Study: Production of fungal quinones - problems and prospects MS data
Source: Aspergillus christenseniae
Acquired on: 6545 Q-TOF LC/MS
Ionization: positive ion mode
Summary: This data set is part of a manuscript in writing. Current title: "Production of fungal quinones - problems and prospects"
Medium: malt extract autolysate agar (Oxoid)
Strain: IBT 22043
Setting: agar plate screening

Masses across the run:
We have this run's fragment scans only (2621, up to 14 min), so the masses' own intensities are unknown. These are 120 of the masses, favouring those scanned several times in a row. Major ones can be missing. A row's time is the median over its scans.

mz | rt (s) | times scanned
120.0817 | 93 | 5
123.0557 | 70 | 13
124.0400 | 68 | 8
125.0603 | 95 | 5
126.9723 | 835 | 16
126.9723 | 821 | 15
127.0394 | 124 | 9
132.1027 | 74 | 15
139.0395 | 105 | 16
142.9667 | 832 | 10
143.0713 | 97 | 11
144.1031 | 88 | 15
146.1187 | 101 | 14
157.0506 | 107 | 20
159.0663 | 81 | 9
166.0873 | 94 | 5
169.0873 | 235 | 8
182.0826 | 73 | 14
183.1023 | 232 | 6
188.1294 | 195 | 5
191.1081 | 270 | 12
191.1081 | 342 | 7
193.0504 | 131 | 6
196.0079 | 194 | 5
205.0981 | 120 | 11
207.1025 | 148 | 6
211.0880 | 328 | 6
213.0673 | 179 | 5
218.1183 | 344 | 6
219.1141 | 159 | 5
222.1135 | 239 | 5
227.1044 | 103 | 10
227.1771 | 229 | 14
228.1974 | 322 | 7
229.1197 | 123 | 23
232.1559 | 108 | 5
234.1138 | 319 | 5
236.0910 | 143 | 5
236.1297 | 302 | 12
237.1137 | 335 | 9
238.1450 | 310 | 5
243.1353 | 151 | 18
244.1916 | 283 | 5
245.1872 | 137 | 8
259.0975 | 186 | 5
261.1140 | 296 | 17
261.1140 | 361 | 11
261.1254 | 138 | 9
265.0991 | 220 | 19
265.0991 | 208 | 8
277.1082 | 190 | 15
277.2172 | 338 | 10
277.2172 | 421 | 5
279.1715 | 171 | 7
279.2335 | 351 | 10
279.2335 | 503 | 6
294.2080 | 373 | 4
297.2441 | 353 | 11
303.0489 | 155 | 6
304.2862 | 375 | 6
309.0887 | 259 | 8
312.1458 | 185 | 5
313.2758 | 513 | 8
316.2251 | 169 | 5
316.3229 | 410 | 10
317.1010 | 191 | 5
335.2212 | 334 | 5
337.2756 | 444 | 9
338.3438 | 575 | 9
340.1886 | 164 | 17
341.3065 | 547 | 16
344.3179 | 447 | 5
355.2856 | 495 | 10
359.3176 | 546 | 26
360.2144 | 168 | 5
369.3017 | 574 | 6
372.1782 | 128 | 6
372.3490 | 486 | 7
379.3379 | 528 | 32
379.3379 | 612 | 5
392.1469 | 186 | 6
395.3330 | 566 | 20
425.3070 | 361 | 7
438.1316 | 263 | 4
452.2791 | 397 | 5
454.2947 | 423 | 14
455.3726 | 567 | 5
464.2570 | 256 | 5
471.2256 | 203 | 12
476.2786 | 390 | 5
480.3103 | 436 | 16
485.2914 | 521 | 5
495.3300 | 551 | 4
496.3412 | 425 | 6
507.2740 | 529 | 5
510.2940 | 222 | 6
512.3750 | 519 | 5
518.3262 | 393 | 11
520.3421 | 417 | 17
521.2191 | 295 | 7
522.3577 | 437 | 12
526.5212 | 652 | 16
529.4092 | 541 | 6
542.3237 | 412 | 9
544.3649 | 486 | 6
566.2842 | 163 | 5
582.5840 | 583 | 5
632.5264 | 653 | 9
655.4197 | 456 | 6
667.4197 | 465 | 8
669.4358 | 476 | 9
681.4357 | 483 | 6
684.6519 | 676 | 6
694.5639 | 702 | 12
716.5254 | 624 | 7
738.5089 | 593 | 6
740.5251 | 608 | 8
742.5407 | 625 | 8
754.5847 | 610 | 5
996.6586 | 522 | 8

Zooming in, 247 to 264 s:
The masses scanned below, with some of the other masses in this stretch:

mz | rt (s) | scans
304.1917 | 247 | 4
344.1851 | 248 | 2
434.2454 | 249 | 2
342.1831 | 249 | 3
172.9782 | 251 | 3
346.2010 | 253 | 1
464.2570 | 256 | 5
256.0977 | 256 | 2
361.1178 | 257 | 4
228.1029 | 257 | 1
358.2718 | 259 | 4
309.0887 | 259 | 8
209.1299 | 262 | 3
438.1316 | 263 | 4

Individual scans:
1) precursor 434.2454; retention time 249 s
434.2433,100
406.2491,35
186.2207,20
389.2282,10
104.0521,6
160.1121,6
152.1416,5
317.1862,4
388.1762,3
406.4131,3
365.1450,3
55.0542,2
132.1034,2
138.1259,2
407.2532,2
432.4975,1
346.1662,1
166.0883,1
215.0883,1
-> Tentative composition C26H32N3O3+. This scan alone may not settle the call.

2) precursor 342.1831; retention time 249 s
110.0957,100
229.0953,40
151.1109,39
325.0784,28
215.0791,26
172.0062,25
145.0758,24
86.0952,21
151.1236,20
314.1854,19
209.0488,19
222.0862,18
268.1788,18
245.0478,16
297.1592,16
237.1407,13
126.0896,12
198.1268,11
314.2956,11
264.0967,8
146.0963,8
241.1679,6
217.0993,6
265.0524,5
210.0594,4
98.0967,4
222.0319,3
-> Tentative composition C19H24N3O3+. (p = 0.53).
Candidates for C19H23N3O3 [M+H]+, with the chance of each: espatropate, O=C(OC1CN2CCC1CC2)C(CO)(c1ccccc1)n1ccnc1, p=0.19; other, p=0.81
Peak formulas, by exact mass: 86.0952: C5H12N+; 98.0967: C6H12N+; 110.0957: C7H12N+; 126.0896: C7H12NO+; 145.0758: C9H9N2+; 146.0963: C10H12N+; 151.1109: C10H15O+; 198.1268: C14H16N+; 215.0791: C12H11N2O2+; 217.0993: C17H13+; 222.0862: C10H12N3O3+; 229.0953: C13H13N2O2+; 241.1679: C16H21N2+; 268.1788: C17H22N3+ (loss of C2H2O3); 297.1592: C18H21N2O2+ (loss of CH3NO); 314.1854: C18H24N3O2+ (loss of CO)

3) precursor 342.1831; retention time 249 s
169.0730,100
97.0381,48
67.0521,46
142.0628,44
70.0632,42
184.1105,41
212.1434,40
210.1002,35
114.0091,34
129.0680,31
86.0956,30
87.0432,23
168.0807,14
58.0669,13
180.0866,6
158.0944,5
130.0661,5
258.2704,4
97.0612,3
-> Small ions: 158.0944 C11H12N+, 97.0381 C4H5N2O+, 87.0432 C4H7O2+, 86.0956 C5H12N+. No formula scored well. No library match.

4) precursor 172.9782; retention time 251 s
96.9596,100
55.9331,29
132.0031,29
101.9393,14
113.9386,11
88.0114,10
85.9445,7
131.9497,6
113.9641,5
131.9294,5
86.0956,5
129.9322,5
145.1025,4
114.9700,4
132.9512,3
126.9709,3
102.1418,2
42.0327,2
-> Likely inorganic or metal-containing ion. (p = 0.80)

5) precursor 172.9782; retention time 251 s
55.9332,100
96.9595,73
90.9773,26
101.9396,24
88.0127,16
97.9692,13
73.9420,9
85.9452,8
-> Likely inorganic or metal-containing ion. (p = 0.80)

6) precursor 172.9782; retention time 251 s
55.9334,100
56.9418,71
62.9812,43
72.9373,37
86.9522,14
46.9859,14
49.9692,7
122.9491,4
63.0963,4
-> Likely inorganic or metal-containing ion. (p = 0.80)

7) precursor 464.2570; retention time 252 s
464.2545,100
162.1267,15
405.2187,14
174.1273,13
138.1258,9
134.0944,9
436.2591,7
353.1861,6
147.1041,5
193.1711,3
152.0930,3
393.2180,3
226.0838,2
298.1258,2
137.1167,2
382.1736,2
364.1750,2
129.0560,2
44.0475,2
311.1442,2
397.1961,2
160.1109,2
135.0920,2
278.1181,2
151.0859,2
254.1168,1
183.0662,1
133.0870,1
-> Small ions: 174.1273 C12H16N+, 162.1267 C11H16N+, 160.1109 C11H14N+, 138.1258 C9H16N+. No formula scored well. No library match.

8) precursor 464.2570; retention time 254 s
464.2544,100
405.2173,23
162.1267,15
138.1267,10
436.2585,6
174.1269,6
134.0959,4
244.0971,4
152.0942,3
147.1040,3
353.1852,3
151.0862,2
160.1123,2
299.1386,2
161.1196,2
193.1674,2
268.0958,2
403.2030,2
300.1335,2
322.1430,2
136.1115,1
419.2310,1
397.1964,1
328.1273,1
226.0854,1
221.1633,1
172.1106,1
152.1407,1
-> Small ions: 174.1269 C12H16N+, 162.1267 C11H16N+, 138.1267 C9H16N+, 136.1115 C9H14N+, 134.0959 C9H12N+. No formula scored well. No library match.

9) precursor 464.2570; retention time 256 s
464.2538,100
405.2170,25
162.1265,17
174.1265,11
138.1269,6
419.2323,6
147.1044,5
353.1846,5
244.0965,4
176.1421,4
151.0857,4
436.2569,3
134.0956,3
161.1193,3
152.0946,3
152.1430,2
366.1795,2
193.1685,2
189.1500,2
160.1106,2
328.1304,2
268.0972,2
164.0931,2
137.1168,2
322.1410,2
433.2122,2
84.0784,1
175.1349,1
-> Ion C27H34N3O4+, likely [M+H]+ of C27H33N3O4; structure open. (p = 0.96).
Candidates for C27H33N3O4 [M+H]+, with the chance of each: Paraherquamide b, CN1C(=O)C23CCCN2CC12CC1(C(=O)Nc4c1ccc1c4OC=CC(C)(C)O1)C(C)(C)C2C3, p=0.29; C=C1COc2ccc3c(c2OC1)NC(=O)C31CC23CN4CCCCC4(CC2C1(C)C)C(=O)N3C, p=0.04; other, p=0.67
Peak formulas, by exact mass: 134.0956: C9H12N+; 138.1269: C9H16N+; 151.0857: C8H11N2O+; 152.1430: C10H18N+; 160.1106: C11H14N+; 161.1193: C11H15N+•; 162.1265: C11H16N+; 174.1265: C12H16N+; 176.1421: C12H18N+; 193.1685: C12H21N2+; 244.0965: C14H14NO3+; 322.1410: C20H20NO3+; 353.1846: C21H25N2O3+; 366.1795: C21H24N3O3+ (loss of C6H10O); 419.2323: C26H31N2O3+ (loss of CH3NO); 436.2569: C26H34N3O3+ (loss of CO); 464.2538: precursor

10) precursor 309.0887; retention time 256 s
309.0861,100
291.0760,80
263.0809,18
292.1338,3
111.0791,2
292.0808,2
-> Ion C17H13N2O4+, likely [M+H]+ of C17H12N2O4; structure open. (p = 0.96).
Candidates for C17H12N2O4 [M+H]+, with the chance of each: Flazin, O=C(O)c1cc2c([nH]c3ccccc32)c(-c2ccc(CO)o2)n1, p=0.43; Chaetominedione, O=c1[nH]c(=O)c(-c2ccc(CO)o2)c2[nH]c3ccccc3cc1-2, p=0.08; O=C(O)CN1C(=O)c2ccccc2N2C(=O)c3ccccc3C12, p=0.04; other, p=0.45
Peak formulas, by exact mass: 263.0809: C16H11N2O2+ (loss of CH2O2); 291.0760: C17H11N2O3+ (loss of H2O); 309.0861: precursor

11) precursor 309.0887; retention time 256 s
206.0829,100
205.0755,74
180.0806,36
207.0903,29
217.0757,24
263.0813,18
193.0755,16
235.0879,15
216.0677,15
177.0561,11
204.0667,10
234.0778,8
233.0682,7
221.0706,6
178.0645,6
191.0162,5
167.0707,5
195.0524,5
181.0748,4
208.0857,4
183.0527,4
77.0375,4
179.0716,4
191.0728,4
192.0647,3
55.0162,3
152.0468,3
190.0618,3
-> Ion C17H13N2O4+, likely [M+H]+ of C17H12N2O4; structure open. (p = 0.98).
Candidates for C17H12N2O4 [M+H]+, with the chance of each: Flazin, O=C(O)c1cc2c([nH]c3ccccc32)c(-c2ccc(CO)o2)n1, p=0.47; O=C1c2ccncc2-c2[nH]c(=O)c3cc(CO)c(CO)cc3c21, p=0.08; O=C1c2ncccc2-c2[nH]c(=O)c3cc(CO)c(CO)cc3c21, p=0.07; O=C1c2cnccc2-c2[nH]c(=O)c3cc(CO)c(CO)cc3c21, p=0.06; Cc1c(C(=O)O)cc2n(c1=O)C(O)c1cc3ccccc3nc1-2 (in silico), p=0.03; other, p=0.29
Peak formulas, by exact mass: 177.0561: C13H7N+•; 178.0645: C13H8N+; 181.0748: C12H9N2+; 193.0755: C13H9N2+; 204.0667: C14H8N2+•; 205.0755: C14H9N2+; 206.0829: C14H10N2+•; 207.0903: C14H11N2+; 216.0677: C15H8N2+•; 217.0757: C15H9N2+ (loss of C2H4O4); 221.0706: C14H9N2O+ (loss of C3H4O3); 233.0682: C15H9N2O+ (loss of C2H4O3)

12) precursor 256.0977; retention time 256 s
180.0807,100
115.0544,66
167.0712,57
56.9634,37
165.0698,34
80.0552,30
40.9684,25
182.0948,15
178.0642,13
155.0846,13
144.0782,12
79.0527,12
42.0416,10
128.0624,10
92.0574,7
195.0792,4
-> Ion C15H14NO3+, likely [M+H]+ of C15H13NO3; structure open.

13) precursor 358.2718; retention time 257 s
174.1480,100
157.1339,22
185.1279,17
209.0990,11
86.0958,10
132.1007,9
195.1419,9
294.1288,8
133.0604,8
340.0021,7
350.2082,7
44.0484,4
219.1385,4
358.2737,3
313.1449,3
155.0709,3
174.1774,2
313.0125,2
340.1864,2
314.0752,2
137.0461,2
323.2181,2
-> Ion C18H36N3O4+, likely [M+H]+ of C18H35N3O4; structure open. (p = 0.82). Likely class: Polypeptides. This scan alone may not settle the call.
Peak formulas, by exact mass: 44.0484: C2H6N+; 86.0958: C5H12N+; 132.1007: C6H14NO2+; 133.0604: C4H9N2O3+; 174.1480: C9H20NO2+; 185.1279: C9H17N2O2+

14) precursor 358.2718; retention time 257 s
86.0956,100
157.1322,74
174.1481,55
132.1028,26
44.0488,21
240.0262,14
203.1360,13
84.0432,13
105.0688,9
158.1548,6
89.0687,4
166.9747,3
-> Ion C18H36N3O4+, likely [M+H]+ of C18H35N3O4; structure open. (p = 0.86). Likely class: Polypeptides.
Peak formulas, by exact mass: 44.0488: C2H6N+; 84.0432: C4H6NO+; 86.0956: C5H12N+; 105.0688: C8H9+; 157.1322: C8H17N2O+; 174.1481: C9H20NO2+

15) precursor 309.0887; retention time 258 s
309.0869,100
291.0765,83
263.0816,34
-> The ion is C17H13N2O4+. This scan alone may not settle the call.

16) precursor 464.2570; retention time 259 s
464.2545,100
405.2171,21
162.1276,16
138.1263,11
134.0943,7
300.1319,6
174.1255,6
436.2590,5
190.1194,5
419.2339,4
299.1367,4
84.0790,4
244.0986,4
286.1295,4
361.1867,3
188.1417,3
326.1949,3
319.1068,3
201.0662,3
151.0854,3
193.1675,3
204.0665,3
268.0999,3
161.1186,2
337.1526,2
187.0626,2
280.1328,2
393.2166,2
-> Small ions: 138.1263 C9H16N+. No formula scored well. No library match.

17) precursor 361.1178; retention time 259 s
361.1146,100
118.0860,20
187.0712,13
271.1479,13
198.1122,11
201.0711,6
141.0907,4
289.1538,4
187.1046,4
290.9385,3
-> Small ions: 141.0907 C8H13O2+, 118.0860 C5H12NO2+. No formula scored well. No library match.

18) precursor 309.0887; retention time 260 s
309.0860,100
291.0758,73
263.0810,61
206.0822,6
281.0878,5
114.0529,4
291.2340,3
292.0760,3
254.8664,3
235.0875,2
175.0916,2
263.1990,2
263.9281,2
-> Ion C17H13N2O4+, likely [M+H]+ of C17H12N2O4; structure open. This scan alone may not settle the call. (p = 0.89).
Candidates for C17H12N2O4 [M+H]+, with the chance of each: Flazin, O=C(O)c1cc2c([nH]c3ccccc32)c(-c2ccc(CO)o2)n1, p=0.38; Chaetominedione, O=c1[nH]c(=O)c(-c2ccc(CO)o2)c2[nH]c3ccccc3cc1-2, p=0.07; O=C(O)CN1C(=O)c2ccccc2N2C(=O)c3ccccc3C12, p=0.03; other, p=0.52
Peak formulas, by exact mass: 263.0810: C16H11N2O2+ (loss of CH2O2); 291.0758: C17H11N2O3+ (loss of H2O); 309.0860: precursor

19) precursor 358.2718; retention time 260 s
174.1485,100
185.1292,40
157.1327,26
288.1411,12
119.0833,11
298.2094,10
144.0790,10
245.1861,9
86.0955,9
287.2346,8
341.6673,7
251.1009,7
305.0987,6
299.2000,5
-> Ion C18H36N3O4+, likely [M+H]+ of C18H35N3O4; structure open. (p = 0.95). Likely class: Polypeptides.
Peak formulas, by exact mass: 86.0955: C5H12N+; 144.0790: C10H10N+; 157.1327: C8H17N2O+; 174.1485: C9H20NO2+; 298.2094: C15H28N3O3+ (loss of C3H8O)

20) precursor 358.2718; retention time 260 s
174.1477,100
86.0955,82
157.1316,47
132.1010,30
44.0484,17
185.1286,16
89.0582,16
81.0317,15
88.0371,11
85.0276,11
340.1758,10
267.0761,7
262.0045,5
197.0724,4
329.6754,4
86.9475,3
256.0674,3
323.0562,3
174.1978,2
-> Ion C18H36N3O4+, likely [M+H]+ of C18H35N3O4; structure open. (p = 0.85). Likely class: Polypeptides.
Peak formulas, by exact mass: 44.0484: C2H6N+; 81.0317: C3H3N3+•; 85.0276: C4H5O2+; 86.0955: C5H12N+; 132.1010: C6H14NO2+; 157.1316: C8H17N2O+; 174.1477: C9H20NO2+

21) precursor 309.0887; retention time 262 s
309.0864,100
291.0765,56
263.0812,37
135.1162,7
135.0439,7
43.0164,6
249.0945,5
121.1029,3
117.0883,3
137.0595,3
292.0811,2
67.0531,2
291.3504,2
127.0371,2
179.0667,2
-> The ion is C17H13N2O4+. This scan alone may not settle the call.

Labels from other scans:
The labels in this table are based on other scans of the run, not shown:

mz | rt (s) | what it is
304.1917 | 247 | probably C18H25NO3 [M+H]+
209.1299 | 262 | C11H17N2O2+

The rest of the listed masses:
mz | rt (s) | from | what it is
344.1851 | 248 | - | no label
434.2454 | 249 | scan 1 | tentatively C26H32N3O3+
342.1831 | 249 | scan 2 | tentatively C19H24N3O3+
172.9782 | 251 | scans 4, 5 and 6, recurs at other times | probably an inorganic or metal-containing ion (perhaps background, or a peak's tail)
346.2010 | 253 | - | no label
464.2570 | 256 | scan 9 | probably C27H33N3O4 [M+H]+
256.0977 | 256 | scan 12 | probably C15H13NO3 [M+H]+
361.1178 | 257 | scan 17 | no label
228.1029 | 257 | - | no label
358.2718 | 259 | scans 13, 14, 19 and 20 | probably C18H35N3O4 [M+H]+
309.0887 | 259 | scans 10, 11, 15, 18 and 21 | probably C17H12N2O4 [M+H]+
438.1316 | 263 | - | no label